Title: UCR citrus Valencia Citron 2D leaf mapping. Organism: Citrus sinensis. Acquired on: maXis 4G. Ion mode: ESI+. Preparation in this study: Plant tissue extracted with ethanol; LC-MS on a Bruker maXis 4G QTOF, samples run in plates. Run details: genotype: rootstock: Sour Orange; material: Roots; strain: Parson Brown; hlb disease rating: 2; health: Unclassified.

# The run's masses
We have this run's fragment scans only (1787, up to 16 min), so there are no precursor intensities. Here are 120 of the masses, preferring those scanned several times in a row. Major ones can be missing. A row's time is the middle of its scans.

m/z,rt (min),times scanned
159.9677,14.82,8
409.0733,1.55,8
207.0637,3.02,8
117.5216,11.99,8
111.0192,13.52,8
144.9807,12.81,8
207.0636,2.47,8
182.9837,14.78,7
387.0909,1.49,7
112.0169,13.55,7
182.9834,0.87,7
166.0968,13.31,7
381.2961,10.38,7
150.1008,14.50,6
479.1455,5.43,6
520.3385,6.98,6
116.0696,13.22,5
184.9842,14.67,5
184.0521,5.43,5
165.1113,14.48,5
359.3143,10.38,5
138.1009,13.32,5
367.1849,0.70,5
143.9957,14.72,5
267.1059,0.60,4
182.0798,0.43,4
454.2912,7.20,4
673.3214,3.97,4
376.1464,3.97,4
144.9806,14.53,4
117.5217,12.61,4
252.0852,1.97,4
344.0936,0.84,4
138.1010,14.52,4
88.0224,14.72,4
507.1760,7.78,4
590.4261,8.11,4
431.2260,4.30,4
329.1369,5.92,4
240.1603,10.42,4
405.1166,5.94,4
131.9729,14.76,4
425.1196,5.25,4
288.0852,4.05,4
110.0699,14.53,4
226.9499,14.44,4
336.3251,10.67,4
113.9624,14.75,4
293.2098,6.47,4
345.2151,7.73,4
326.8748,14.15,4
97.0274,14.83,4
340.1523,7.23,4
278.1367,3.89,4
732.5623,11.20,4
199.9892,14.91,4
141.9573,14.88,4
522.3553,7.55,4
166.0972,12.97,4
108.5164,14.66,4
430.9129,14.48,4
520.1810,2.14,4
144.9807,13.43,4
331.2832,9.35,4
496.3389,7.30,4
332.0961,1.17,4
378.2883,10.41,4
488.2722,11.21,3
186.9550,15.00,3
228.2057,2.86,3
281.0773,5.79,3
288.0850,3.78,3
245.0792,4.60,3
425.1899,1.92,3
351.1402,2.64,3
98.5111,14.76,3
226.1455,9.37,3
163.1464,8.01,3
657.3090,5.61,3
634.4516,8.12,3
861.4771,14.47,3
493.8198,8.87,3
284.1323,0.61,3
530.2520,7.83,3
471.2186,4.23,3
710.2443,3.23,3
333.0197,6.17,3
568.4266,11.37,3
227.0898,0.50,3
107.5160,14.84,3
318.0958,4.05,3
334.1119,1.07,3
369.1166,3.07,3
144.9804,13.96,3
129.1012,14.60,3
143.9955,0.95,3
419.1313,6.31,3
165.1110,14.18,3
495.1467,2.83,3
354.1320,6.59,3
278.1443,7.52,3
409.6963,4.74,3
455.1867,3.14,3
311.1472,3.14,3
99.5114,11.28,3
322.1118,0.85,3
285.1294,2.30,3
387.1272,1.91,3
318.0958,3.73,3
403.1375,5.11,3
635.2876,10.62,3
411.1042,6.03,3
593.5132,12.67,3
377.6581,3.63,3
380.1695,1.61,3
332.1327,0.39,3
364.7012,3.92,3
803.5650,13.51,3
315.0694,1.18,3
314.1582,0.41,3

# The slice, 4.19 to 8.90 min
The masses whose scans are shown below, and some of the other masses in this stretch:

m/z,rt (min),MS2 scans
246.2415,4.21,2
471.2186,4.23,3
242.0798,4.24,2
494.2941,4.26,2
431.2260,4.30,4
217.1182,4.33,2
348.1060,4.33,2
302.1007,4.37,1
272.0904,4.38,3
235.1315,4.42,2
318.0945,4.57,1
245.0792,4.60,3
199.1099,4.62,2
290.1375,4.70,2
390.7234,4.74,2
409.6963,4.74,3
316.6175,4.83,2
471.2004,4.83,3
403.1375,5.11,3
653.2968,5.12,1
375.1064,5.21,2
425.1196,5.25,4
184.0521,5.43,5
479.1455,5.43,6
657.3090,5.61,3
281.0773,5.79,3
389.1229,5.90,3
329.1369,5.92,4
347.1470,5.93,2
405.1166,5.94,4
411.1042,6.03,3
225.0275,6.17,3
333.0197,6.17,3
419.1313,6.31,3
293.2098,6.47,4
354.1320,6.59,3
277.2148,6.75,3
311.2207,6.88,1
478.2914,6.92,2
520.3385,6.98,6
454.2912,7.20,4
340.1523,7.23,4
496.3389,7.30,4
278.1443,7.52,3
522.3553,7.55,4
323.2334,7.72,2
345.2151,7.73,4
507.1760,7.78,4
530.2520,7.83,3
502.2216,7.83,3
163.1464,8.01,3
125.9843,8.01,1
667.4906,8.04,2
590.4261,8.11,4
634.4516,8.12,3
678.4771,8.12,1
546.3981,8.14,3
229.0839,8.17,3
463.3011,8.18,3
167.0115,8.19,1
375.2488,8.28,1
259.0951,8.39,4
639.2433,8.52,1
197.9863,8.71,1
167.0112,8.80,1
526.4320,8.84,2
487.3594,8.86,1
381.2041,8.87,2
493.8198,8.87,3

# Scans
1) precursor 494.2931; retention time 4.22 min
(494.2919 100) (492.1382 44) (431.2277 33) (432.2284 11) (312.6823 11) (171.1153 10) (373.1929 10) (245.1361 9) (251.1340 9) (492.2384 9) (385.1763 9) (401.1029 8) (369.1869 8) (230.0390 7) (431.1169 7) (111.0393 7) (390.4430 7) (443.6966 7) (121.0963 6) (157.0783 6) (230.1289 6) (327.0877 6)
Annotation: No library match. No formula scored well. By mass alone: 171.1153 C13H15+.

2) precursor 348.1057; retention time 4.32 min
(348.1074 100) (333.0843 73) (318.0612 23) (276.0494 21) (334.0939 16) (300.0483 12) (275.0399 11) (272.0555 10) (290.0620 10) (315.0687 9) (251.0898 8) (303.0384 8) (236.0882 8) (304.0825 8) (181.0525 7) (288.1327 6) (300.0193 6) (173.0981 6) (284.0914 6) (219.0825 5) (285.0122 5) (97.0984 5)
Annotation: Best ion formula, uncertain: C17H18NO7+. Likely class: Quinolines and derivatives.
Annotated peaks:
- 236.0882 C12H14NO4+
- 251.0898 C13H15O5+
- 276.0494 C13H10NO6+
- 284.0914 C16H14NO4+
- 290.0620 C14H12NO6+
- 300.0483 C15H10NO6+
- 348.1074 C17H18NO7+ precursor
Chance of each structure for C17H17NO7 [M+H]+:
- 1,6-dihydroxy-2,3,4,5-tetramethoxy-10H-acridin-9-one, COc1c(OC)c(O)c2c(=O)c3ccc(O)c(OC)c3[nH]c2c1OC, p=0.21
- COc1c(O)c(O)c2c(=O)c3ccc(O)c(OC)c3n(C)c2c1OC (in silico), p=0.03
- COc1c(OC)c(O)c2c(c1O)c(=O)c1ccc(O)c(OC)c1n2C (in silico), p=0.03
- something else, p=0.73

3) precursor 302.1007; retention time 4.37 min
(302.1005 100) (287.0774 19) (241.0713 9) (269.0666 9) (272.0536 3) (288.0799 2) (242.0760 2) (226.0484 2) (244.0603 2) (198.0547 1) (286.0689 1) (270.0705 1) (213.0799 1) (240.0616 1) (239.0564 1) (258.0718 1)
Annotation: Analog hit: 2-hydroxy-1,3-dimethoxy-10-methylacridin-9-one | COc1cc2c(c(OC)c1O)c(=O)c1ccccc1n2C | [M+H]+ | delta +15.9949 | +O. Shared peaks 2, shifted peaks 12. Formula C16H15NO5, [M+H]+. Reads as an extra oxygen (hydroxylated or oxidized form). The link is tentative.
Annotated peaks:
- 198.0547 C12H8NO2+
- 226.0484 C13H8NO3+
- 240.0616 C14H10NO3+
- 244.0603 C13H10NO4+
- 258.0718 C14H12NO4+
- 272.0536 C14H10NO5+
- 286.0689 C15H12NO5+
- 302.1005 C16H16NO5+ precursor

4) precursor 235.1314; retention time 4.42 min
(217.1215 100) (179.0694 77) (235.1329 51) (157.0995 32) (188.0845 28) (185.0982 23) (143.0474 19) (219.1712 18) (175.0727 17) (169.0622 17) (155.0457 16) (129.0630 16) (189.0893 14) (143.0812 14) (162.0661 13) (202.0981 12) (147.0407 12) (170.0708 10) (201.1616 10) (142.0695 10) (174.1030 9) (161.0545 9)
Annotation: Best ion formula, uncertain: C14H19O3+.
Annotated peaks:
- 157.0995 C12H13+
- 169.0622 C12H9O+
- 175.0727 C11H11O2+
- 179.0694 C10H11O3+
- 189.0893 C12H13O2+
- 217.1215 C14H17O2+
- 235.1329 C14H19O3+ precursor
Chance of each structure for C14H18O3 [M+H]+:
- Stiripentol, CC(C)(C)C(O)C=Cc1ccc2c(c1)OCO2, p=0.26
- something else, p=0.74

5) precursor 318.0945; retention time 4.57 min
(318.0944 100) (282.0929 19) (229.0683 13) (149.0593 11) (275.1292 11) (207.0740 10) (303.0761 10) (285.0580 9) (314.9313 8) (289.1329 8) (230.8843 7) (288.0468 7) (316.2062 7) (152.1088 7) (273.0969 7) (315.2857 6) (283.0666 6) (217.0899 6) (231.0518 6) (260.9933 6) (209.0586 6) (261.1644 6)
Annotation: Best ion formula, uncertain: C16H16NO6+. A better scan would help confirm this.

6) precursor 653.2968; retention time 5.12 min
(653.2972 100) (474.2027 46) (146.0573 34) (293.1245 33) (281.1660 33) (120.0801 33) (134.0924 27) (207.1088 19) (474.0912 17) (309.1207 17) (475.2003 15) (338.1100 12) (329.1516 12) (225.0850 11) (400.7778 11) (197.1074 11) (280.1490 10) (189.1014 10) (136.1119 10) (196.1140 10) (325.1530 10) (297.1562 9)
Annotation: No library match. No formula scored well. By mass alone: 136.1119 C9H14N+, 120.0801 C8H10N+.

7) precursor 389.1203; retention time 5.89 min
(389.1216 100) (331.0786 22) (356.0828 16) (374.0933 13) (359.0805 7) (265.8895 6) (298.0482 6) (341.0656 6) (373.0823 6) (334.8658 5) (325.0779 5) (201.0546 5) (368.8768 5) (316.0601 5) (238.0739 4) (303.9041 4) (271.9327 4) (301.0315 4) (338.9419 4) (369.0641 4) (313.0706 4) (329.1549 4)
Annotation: Composition C20H21O8+; not identified further. A better scan would help confirm this.

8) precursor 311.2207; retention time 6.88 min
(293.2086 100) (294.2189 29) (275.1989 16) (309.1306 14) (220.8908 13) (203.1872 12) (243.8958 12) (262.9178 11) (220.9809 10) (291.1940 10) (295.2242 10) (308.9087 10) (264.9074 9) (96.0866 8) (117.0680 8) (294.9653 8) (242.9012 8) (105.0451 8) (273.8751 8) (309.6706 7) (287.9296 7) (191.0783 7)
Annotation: Best ion formula, uncertain: C18H31O4+.
Annotated peaks:
- 117.0680 C9H9+
- 275.1989 C18H27O2+
- 293.2086 C18H29O3+
Chance of each structure for C18H30O4 [M+H]+:
- Plymuthipyranone B, CCCCCCCCCC1CC(=O)C(=C(O)CCC)C(=O)O1, p=0.15
- 5-hydroxy-2-(1-hydroxydodecylidene)cyclohexane-1,3-dione, CCCCCCCCCCCC(O)=C1C(=O)CC(O)CC1=O, p=0.08
- 3-(1-hydroxydecylidene)-6-propyloxane-2,4-dione, CCCCCCCCCC(O)=C1C(=O)CC(CCC)OC1=O, p=0.03
- something else, p=0.74

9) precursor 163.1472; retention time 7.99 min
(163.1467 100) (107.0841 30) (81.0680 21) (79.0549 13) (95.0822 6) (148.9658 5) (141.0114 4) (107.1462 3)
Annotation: Composition C12H19+; not identified further.
Annotated peaks:
- 79.0549 C6H7+
- 81.0680 C6H9+
- 107.0841 C8H11+
- 163.1467 C12H19+ precursor

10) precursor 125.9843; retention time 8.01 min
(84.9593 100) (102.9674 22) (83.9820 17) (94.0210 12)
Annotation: Likely inorganic or metal-containing ion.

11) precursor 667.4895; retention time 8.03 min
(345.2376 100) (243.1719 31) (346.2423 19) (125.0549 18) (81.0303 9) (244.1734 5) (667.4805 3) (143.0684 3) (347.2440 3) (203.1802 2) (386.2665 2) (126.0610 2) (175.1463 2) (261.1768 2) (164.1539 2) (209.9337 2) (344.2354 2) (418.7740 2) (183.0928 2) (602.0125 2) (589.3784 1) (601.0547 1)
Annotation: Best ion formula, uncertain: C40H68NaO6+.
Annotated peaks:
- 81.0303 C3H6NaO+
- 125.0549 C5H10NaO2+
- 667.4805 C40H68NaO6+ precursor

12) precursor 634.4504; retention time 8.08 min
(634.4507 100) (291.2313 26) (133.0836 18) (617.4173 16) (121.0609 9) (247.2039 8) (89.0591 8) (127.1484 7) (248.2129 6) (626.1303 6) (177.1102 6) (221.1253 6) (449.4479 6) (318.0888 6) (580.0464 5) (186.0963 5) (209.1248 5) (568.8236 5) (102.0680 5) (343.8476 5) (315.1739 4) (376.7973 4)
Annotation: Best ion formula, uncertain: C33H64NO10+. Likely class: Phenol ethers.
Annotated peaks:
- 89.0591 C4H9O2+
- 127.1484 C9H19+
- 133.0836 C6H13O3+
- 177.1102 C8H17O4+
- 247.2039 C17H27O+
- 291.2313 C19H31O2+
- 315.1739 C23H23O+
- 617.4173 C33H61O10+
- 634.4507 C33H64NO10+ precursor

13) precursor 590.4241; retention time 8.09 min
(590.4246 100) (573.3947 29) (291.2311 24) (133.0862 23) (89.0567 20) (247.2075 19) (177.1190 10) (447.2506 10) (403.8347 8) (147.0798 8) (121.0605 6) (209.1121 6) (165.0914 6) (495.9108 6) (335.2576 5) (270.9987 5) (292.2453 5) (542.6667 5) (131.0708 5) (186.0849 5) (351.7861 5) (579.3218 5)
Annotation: [M+NH4]+ of C31H56O9, probably CCCCCCCCCc1ccc(OCCOCCOCCOCCOCCOCCOCCOCCO)cc1.

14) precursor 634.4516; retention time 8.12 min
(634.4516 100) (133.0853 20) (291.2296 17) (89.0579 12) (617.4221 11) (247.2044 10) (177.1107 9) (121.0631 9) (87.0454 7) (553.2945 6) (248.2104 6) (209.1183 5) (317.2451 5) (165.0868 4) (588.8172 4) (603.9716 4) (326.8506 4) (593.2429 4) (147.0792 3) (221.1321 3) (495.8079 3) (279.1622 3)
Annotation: Composition C33H64NO10+; not identified further.
Annotated peaks:
- 89.0579 C4H9O2+
- 121.0631 C8H9O+
- 133.0853 C6H13O3+
- 147.0792 C10H11O+
- 177.1107 C8H17O4+
- 221.1321 C17H17+
- 247.2044 C17H27O+
- 291.2296 C19H31O2+
- 317.2451 C21H33O2+
- 617.4221 C33H61O10+
- 634.4516 C33H64NO10+ precursor

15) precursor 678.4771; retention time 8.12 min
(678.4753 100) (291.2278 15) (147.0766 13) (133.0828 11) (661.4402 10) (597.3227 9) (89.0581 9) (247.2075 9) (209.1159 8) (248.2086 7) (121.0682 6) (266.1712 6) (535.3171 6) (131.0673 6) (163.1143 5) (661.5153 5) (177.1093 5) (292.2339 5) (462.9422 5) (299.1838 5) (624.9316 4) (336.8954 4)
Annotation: Composition C35H68NO11+; not identified further. A better scan would help confirm this.

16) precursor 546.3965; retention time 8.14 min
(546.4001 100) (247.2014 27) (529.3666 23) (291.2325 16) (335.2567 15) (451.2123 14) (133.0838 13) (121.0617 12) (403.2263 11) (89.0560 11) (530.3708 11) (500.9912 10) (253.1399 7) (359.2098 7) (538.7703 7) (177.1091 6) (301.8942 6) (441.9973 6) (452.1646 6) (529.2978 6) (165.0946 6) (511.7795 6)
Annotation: Best ion formula, uncertain: C29H56NO8+.

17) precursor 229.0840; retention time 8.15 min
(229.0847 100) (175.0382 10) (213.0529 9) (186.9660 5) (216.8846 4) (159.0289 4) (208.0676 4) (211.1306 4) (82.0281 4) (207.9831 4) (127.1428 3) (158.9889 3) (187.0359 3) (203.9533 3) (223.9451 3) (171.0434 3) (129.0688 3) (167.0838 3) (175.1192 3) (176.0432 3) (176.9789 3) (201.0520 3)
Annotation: Composition C14H13O3+; not identified further. A better scan would help confirm this.

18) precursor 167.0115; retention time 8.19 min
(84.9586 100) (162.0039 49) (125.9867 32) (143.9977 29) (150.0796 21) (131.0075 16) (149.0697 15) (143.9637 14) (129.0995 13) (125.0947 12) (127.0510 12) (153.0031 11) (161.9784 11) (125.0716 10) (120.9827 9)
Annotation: Reads as calcium adduct ion (CaC5H7N2O2+).

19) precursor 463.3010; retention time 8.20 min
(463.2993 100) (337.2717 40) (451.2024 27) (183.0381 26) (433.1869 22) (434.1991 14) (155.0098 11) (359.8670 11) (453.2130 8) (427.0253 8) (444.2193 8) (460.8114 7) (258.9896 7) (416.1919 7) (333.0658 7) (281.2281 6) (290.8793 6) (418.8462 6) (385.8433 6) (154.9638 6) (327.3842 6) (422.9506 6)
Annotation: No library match. No formula scored well.

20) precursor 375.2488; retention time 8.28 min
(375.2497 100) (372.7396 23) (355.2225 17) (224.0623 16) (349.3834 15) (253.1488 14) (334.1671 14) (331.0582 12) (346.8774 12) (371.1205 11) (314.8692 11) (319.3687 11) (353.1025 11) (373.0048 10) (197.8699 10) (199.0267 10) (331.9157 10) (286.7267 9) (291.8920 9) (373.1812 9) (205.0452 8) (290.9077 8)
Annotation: Best ion formula, uncertain: C21H36NaO4+. This ion alone may not settle the call. Much of the strong signal is not assigned to this ion.

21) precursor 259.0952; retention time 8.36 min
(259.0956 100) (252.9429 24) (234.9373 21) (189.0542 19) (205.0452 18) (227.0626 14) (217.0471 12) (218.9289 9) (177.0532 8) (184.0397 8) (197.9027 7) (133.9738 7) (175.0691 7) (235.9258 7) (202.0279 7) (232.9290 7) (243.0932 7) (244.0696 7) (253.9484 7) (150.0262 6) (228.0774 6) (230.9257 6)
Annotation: Composition C15H15O4+; not identified further. A better scan would help confirm this.

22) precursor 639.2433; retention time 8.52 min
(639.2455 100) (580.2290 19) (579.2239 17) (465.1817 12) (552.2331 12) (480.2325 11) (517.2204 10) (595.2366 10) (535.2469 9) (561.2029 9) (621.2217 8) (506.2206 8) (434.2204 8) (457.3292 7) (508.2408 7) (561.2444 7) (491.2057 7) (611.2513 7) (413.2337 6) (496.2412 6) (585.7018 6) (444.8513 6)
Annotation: Composition C35H35N4O8+; not identified further. A better scan would help confirm this.

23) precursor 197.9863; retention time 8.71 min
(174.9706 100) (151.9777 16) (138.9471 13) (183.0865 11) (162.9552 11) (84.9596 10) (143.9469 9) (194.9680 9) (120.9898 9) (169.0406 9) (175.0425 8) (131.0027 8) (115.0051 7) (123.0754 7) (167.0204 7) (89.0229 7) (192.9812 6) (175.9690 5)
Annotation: Likely inorganic or metal-containing ion. A better scan would help confirm this.

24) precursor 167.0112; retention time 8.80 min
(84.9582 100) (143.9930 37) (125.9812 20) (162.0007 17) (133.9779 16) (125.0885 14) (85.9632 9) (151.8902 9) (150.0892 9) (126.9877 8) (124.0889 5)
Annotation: Likely inorganic or metal-containing ion.

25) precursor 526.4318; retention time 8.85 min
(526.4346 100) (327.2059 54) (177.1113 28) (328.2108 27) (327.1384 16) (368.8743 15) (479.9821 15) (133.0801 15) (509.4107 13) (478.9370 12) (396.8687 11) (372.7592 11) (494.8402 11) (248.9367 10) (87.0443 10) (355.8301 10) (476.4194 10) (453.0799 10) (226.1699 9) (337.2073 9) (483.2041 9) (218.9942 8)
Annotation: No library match. No formula scored well. By mass alone: 87.0443 C4H7O2+.

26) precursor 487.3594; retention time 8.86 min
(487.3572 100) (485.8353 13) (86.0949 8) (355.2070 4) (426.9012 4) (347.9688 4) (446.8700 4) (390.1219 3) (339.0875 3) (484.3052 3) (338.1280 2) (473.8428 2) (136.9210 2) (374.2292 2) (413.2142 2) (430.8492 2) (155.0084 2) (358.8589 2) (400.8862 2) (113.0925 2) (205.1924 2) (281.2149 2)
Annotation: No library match. No formula scored well. By mass alone: 86.0949 C5H12N+.

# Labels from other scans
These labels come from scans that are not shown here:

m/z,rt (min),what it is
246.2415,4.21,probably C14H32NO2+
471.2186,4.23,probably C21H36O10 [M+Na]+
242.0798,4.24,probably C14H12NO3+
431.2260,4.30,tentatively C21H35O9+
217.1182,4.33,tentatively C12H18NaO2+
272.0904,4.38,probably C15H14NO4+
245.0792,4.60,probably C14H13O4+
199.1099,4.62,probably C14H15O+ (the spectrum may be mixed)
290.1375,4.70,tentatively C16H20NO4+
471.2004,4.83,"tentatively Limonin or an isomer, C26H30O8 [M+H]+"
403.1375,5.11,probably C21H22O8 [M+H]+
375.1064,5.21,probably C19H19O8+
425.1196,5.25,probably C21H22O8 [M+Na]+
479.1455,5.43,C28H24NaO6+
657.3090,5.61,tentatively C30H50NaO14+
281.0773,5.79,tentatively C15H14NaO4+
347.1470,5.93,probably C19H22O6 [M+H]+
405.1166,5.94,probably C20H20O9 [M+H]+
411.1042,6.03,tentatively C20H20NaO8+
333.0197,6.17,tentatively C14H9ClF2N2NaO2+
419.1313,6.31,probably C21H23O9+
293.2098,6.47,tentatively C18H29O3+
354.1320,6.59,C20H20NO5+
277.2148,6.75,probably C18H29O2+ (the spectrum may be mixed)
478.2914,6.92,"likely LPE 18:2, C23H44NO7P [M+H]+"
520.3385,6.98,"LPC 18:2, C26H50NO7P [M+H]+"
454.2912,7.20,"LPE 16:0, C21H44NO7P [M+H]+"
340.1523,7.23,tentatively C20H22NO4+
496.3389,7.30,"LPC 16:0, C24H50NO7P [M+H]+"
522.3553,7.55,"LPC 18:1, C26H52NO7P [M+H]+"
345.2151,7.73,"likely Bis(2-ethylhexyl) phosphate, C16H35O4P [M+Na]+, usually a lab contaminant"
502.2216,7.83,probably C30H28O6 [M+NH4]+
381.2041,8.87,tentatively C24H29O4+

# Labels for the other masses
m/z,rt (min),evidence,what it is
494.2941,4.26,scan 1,no label
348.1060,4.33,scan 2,tentatively C17H18NO7+
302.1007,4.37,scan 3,probably C16H15NO5 [M+H]+
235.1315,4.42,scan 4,tentatively C14H19O3+
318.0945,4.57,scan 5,tentatively C16H16NO6+
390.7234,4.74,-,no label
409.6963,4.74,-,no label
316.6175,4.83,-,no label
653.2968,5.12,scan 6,no label
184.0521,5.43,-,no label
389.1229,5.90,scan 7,probably C20H21O8+
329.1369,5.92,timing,probably [M+H-H2O]+ of the molecule that gives 347.1470 (C19H22O6)
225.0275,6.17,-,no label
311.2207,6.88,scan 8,tentatively C18H31O4+
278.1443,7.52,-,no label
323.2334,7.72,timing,"probably [M+H]+ of the molecule that gives 345.2151 (likely Bis(2-ethylhexyl) phosphate), usually a lab contaminant"
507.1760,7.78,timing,probably [M+Na]+ of the molecule that gives 502.2216 (C30H28O6)
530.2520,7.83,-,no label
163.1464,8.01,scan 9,C12H19+
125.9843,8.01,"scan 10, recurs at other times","probably an inorganic or metal-containing ion (perhaps background, or a peak's tail)"
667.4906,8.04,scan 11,tentatively C40H68NaO6+
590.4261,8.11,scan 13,"likely CCCCCCCCCc1ccc(OCCOCCOCCOCCOCCOCCOCCOCCO)cc1, C31H56O9 [M+NH4]+, usually a lab contaminant"
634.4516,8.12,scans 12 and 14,tentatively C33H64NO10+
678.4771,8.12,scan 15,probably C35H68NO11+
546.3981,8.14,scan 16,tentatively C29H56NO8+
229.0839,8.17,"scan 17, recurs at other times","probably C14H13O3+ (perhaps background, or a peak's tail)"
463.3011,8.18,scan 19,no label
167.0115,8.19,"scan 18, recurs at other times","probably a calcium adduct ion (perhaps background, or a peak's tail)"
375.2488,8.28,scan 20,tentatively C21H36NaO4+ (the spectrum may be mixed)
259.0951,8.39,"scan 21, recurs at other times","probably C15H15O4+ (perhaps background, or a peak's tail)"
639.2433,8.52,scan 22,probably C35H35N4O8+
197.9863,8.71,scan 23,probably an inorganic or metal-containing ion
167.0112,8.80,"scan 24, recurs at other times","probably an inorganic or metal-containing ion (perhaps background, or a peak's tail)"
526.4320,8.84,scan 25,no label
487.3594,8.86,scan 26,no label
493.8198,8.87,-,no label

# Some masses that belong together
- At 5.93 min, 2 masses probably come from one molecule, C19H22O6: 347.1470 [M+H]+ and 329.1369 [M+H-H2O]+.
- At 7.73 min, 2 masses probably come from one molecule, likely Bis(2-ethylhexyl) phosphate (C16H35O4P), usually a lab contaminant: 345.2151 [M+Na]+ and 323.2334 [M+H]+.
- At 7.83 min, 2 masses probably come from one molecule, C30H28O6: 502.2216 [M+NH4]+ and 507.1760 [M+Na]+.